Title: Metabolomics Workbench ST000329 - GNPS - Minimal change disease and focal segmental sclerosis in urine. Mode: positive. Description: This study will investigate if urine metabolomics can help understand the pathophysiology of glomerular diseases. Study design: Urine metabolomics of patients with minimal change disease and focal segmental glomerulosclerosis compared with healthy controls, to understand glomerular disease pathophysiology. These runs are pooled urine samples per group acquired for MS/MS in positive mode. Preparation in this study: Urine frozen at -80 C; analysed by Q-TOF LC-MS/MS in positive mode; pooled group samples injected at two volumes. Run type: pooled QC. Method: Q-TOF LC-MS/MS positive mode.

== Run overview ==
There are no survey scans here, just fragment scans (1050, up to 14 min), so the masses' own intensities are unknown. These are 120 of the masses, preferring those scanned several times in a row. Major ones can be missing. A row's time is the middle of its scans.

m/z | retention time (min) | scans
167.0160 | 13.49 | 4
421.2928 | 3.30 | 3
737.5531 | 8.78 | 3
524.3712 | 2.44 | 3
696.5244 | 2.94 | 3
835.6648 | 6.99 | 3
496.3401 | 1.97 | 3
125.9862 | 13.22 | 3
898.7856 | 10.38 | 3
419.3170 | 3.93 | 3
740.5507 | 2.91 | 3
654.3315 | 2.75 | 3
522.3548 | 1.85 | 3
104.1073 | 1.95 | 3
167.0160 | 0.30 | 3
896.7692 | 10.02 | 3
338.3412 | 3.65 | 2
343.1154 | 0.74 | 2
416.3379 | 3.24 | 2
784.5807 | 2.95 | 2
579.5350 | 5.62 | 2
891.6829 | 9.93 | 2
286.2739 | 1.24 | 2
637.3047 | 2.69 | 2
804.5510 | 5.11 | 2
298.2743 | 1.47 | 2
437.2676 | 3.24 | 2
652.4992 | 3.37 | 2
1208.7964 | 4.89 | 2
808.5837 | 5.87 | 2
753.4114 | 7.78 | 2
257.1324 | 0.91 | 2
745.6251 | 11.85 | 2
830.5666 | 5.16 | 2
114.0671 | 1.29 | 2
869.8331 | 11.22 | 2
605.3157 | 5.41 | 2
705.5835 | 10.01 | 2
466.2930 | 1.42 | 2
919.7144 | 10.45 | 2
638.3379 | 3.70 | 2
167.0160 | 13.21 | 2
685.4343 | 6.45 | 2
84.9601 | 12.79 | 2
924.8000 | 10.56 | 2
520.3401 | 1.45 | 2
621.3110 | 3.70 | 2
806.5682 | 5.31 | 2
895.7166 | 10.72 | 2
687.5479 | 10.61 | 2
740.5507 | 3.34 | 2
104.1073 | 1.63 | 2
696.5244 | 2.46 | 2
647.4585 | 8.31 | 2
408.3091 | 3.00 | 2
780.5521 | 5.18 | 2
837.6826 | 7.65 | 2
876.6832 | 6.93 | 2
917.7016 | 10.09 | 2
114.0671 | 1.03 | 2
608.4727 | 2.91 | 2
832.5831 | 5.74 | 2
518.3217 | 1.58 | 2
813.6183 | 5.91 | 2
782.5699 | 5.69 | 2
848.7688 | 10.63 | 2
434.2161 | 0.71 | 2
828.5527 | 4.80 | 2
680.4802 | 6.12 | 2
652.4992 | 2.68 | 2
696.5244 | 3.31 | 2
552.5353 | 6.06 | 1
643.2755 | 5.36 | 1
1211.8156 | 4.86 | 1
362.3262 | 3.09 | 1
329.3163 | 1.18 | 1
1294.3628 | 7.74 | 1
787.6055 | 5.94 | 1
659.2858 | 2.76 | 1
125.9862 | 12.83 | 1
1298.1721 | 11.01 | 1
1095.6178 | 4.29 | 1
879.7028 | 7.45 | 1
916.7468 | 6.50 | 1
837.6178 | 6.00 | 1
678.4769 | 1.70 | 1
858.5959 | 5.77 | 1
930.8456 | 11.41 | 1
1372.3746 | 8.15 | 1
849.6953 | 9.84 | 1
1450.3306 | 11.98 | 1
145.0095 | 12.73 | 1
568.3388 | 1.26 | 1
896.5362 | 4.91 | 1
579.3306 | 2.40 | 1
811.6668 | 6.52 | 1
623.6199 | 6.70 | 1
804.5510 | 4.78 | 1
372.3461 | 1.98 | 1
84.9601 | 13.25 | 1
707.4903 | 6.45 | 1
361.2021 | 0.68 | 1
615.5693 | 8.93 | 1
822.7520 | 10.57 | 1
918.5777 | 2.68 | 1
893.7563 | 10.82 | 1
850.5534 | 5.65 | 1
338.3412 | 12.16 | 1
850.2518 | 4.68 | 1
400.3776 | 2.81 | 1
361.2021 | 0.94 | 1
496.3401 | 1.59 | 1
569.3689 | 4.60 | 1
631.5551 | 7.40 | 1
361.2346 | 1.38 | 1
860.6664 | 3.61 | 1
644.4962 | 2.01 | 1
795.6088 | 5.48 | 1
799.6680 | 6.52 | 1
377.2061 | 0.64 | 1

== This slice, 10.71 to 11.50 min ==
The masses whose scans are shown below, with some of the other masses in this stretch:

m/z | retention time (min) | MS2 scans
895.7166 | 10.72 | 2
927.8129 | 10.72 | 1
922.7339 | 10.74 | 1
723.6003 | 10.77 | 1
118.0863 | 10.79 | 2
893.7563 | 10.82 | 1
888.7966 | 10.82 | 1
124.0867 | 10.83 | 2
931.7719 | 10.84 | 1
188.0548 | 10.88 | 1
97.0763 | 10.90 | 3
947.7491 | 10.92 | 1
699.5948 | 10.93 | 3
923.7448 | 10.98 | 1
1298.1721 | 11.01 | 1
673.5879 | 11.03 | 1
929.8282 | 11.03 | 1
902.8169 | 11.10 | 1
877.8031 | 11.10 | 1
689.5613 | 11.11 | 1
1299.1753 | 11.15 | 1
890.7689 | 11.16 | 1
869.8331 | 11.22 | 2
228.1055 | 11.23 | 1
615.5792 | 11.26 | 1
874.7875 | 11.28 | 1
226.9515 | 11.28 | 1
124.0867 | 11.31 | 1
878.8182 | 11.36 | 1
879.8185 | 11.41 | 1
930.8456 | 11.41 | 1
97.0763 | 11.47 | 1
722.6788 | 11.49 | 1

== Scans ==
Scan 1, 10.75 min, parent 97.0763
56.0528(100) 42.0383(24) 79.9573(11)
Tentative composition C5H9N2+. Some main peaks are unassigned, so the spectrum may be mixed.

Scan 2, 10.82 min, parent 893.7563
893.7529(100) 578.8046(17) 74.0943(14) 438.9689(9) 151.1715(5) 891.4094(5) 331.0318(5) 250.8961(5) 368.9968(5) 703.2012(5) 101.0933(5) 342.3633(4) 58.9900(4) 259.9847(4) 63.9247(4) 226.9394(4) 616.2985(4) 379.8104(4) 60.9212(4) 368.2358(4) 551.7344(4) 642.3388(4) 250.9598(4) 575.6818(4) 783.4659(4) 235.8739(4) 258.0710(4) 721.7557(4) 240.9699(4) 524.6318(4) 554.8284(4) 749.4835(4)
The ion is C56H102NaO6+. This ion alone may not settle the call.

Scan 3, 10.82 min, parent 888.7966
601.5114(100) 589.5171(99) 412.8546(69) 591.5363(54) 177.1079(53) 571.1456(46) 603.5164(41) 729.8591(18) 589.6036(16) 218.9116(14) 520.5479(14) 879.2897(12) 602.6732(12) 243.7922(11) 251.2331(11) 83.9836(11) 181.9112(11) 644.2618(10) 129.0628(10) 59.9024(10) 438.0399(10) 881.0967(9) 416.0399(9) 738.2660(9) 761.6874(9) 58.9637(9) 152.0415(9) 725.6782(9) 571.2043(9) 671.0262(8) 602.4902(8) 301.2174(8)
Tentative composition C56H106NO6+. A better scan would help confirm this.

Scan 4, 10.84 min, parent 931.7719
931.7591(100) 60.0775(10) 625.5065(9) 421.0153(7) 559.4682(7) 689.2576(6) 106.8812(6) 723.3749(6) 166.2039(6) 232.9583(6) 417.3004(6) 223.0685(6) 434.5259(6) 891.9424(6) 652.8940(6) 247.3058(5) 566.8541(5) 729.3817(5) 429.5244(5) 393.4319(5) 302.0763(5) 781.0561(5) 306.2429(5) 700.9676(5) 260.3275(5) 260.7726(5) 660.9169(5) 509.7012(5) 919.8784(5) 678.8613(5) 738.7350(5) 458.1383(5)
The ion is C59H104NaO6+. This ion alone may not settle the call.

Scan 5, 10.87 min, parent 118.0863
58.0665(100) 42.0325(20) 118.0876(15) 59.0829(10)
The ion is C5H12NO2+.

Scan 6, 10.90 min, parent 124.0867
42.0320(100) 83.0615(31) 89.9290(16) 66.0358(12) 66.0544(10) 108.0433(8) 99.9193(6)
Tentative composition C6H10N3+. A better scan would help confirm this. Some main peaks are unassigned, so the spectrum may be mixed.

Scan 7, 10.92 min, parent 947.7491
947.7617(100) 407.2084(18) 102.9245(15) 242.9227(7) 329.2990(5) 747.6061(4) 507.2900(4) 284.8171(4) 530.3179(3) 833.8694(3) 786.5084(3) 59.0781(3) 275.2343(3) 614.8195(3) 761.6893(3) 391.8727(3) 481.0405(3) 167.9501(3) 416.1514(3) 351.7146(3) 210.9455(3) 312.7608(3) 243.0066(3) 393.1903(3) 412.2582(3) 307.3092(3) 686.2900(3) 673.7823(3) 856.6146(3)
Tentative composition C59H104KO6+. This ion alone may not settle the call.

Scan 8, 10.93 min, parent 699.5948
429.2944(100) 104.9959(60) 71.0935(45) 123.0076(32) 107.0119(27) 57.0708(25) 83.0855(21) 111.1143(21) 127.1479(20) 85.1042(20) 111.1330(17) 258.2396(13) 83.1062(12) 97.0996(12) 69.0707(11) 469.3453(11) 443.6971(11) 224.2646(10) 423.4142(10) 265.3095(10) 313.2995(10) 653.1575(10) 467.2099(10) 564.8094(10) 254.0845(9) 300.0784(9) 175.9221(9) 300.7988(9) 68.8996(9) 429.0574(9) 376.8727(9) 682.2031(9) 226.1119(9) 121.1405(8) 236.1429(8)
Formula: undetermined. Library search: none.

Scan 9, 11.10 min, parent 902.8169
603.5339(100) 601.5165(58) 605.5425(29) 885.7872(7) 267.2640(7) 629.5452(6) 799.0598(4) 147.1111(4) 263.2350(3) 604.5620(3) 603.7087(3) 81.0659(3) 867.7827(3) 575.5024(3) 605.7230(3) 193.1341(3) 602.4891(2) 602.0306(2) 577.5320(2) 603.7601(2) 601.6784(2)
[M+NH4]+ of TG 54:3, C57H104O6 (rule-based lipid annotation).
Assigned peaks:
m/z 601.5165 C39H69O4+
m/z 603.5339 C39H71O4+
m/z 629.5452 C41H73O4+
m/z 885.7872 C57H105O6+ (loss of NH3)

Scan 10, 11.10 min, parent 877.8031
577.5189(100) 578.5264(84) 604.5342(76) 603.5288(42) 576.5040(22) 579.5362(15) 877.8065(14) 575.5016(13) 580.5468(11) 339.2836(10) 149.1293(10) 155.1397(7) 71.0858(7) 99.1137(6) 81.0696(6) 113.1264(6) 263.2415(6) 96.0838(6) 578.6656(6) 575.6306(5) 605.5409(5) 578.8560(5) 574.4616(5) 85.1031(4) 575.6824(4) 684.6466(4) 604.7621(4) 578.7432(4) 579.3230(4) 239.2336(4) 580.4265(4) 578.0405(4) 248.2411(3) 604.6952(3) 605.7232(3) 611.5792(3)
Tentative composition C55H106NO6+.

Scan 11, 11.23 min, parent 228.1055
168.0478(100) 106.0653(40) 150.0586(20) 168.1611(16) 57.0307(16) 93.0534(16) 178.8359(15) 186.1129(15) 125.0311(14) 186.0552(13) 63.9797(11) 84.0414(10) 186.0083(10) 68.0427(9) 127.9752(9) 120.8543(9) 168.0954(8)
Tentative composition C11H18NO2S+. Confidence 0.57.
Assigned peaks:
m/z 106.0653 C7H8N+
m/z 150.0586 C5H12NO2S+ (loss of C6H6)
m/z 168.0478 C8H10NOS+ (loss of C3H8O)

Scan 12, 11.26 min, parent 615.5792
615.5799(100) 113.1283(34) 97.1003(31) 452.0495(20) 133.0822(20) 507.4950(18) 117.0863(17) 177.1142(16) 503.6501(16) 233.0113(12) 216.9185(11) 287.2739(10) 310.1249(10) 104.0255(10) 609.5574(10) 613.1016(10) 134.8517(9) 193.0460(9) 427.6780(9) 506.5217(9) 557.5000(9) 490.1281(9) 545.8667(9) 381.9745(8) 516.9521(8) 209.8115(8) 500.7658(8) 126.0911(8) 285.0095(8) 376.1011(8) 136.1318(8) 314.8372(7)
Tentative composition C38H76N2NaO2+. This ion alone may not settle the call.

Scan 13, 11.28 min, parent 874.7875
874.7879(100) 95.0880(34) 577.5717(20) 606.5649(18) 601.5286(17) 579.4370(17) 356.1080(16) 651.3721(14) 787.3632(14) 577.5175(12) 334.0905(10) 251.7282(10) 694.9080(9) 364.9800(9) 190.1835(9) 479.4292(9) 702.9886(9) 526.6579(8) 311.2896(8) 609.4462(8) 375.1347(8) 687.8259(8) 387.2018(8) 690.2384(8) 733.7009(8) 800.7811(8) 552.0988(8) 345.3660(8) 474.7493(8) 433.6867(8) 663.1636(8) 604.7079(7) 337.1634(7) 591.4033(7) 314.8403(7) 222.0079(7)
Tentative composition C55H104NO6+.

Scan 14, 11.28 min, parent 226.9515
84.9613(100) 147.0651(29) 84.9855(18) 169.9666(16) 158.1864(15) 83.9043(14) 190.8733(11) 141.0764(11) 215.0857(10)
Likely salt cluster ion. Confidence 0.65.

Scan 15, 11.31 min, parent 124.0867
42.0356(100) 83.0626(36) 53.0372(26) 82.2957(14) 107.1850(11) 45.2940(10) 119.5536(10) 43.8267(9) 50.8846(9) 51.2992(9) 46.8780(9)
Tentative composition C6H10N3+. Some main peaks are unassigned, so the spectrum may be mixed.

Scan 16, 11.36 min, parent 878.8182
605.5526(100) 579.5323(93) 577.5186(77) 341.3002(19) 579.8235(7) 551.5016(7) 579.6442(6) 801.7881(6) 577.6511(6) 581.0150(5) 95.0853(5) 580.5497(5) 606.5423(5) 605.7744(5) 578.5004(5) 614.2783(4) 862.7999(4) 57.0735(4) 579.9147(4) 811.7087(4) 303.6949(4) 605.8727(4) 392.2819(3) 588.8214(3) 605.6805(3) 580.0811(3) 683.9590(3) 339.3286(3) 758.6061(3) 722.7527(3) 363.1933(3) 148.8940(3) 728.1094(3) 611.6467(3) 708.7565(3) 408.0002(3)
triacylglycerol; TG 52:1; C55H104O6; [M+NH4]+.
Assigned peaks:
m/z 95.0853 C7H11+
m/z 551.5016 C35H67O4+
m/z 577.5186 C37H69O4+
m/z 579.5323 C37H71O4+
m/z 579.6442 C40H83O+
m/z 606.5423 C38H72NO4+

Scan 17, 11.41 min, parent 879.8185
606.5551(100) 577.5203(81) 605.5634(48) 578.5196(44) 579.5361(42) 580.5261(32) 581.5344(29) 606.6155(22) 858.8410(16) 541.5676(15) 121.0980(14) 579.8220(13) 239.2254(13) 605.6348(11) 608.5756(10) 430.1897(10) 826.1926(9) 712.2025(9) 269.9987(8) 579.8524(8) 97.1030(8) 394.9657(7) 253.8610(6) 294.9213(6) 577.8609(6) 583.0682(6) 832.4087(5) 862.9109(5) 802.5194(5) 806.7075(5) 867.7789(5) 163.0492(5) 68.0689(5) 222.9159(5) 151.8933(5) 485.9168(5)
Tentative composition C55H108NO6+. The selected precursor is its M+1 isotope peak.

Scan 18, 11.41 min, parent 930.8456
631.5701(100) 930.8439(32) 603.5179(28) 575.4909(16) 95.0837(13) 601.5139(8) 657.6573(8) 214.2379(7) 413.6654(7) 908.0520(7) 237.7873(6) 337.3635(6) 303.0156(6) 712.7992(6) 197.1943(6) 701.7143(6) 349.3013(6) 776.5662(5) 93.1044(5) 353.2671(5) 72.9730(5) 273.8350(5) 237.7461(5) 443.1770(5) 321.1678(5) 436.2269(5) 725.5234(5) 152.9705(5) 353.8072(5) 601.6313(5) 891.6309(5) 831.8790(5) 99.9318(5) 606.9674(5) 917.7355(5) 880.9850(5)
Tentative composition C59H112NO6+. Confidence 0.80. Class: Glycerolipids.
Assigned peaks:
m/z 321.1678 C18H25O5+
m/z 353.2671 C21H37O4+
m/z 575.4909 C36H65NO4+•
m/z 601.5139 C39H69O4+
m/z 603.5179 C38H69NO4+•
m/z 701.7143 C48H93O2+
m/z 930.8439 precursor

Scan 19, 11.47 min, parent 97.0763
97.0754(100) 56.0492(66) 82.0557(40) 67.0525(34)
The ion is C5H9N2+.

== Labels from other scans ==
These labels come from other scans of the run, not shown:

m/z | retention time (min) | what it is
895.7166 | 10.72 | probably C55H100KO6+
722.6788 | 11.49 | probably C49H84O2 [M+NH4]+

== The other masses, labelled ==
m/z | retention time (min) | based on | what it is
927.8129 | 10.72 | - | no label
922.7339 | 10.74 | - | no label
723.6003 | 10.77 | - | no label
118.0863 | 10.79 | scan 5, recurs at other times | probably C5H12NO2+ (perhaps background, or a peak's tail)
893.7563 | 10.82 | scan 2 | probably C56H102NaO6+
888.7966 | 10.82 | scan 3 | tentatively C56H106NO6+
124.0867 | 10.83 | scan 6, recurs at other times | tentatively C6H10N3+ (the spectrum may be mixed) (perhaps background, or a peak's tail)
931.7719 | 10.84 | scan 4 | probably C59H104NaO6+
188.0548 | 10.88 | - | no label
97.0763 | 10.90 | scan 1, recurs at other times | tentatively C5H9N2+ (the spectrum may be mixed) (perhaps background, or a peak's tail)
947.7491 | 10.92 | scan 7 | tentatively C59H104KO6+
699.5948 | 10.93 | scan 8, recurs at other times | no label (perhaps background, or a peak's tail)
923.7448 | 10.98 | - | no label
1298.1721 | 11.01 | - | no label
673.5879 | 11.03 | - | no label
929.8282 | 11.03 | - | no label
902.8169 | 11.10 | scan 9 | TG 54:3, C57H104O6 [M+NH4]+
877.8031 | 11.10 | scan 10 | perhaps an isotope peak of C55H106NO6+
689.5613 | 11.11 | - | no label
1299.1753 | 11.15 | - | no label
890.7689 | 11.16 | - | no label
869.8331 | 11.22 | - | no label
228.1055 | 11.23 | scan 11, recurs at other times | tentatively C11H18NO2S+ (perhaps background, or a peak's tail)
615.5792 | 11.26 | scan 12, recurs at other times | tentatively C38H76N2NaO2+ (perhaps background, or a peak's tail)
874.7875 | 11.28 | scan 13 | tentatively C55H104NO6+
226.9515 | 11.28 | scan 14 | probably a salt cluster ion
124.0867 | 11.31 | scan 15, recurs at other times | tentatively C6H10N3+ (the spectrum may be mixed) (perhaps background, or a peak's tail)
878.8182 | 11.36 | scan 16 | TG 52:1, C55H104O6 [M+NH4]+
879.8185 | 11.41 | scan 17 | perhaps an isotope peak of C55H108NO6+
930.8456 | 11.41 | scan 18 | tentatively C59H112NO6+
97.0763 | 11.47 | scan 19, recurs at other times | probably C5H9N2+ (perhaps background, or a peak's tail)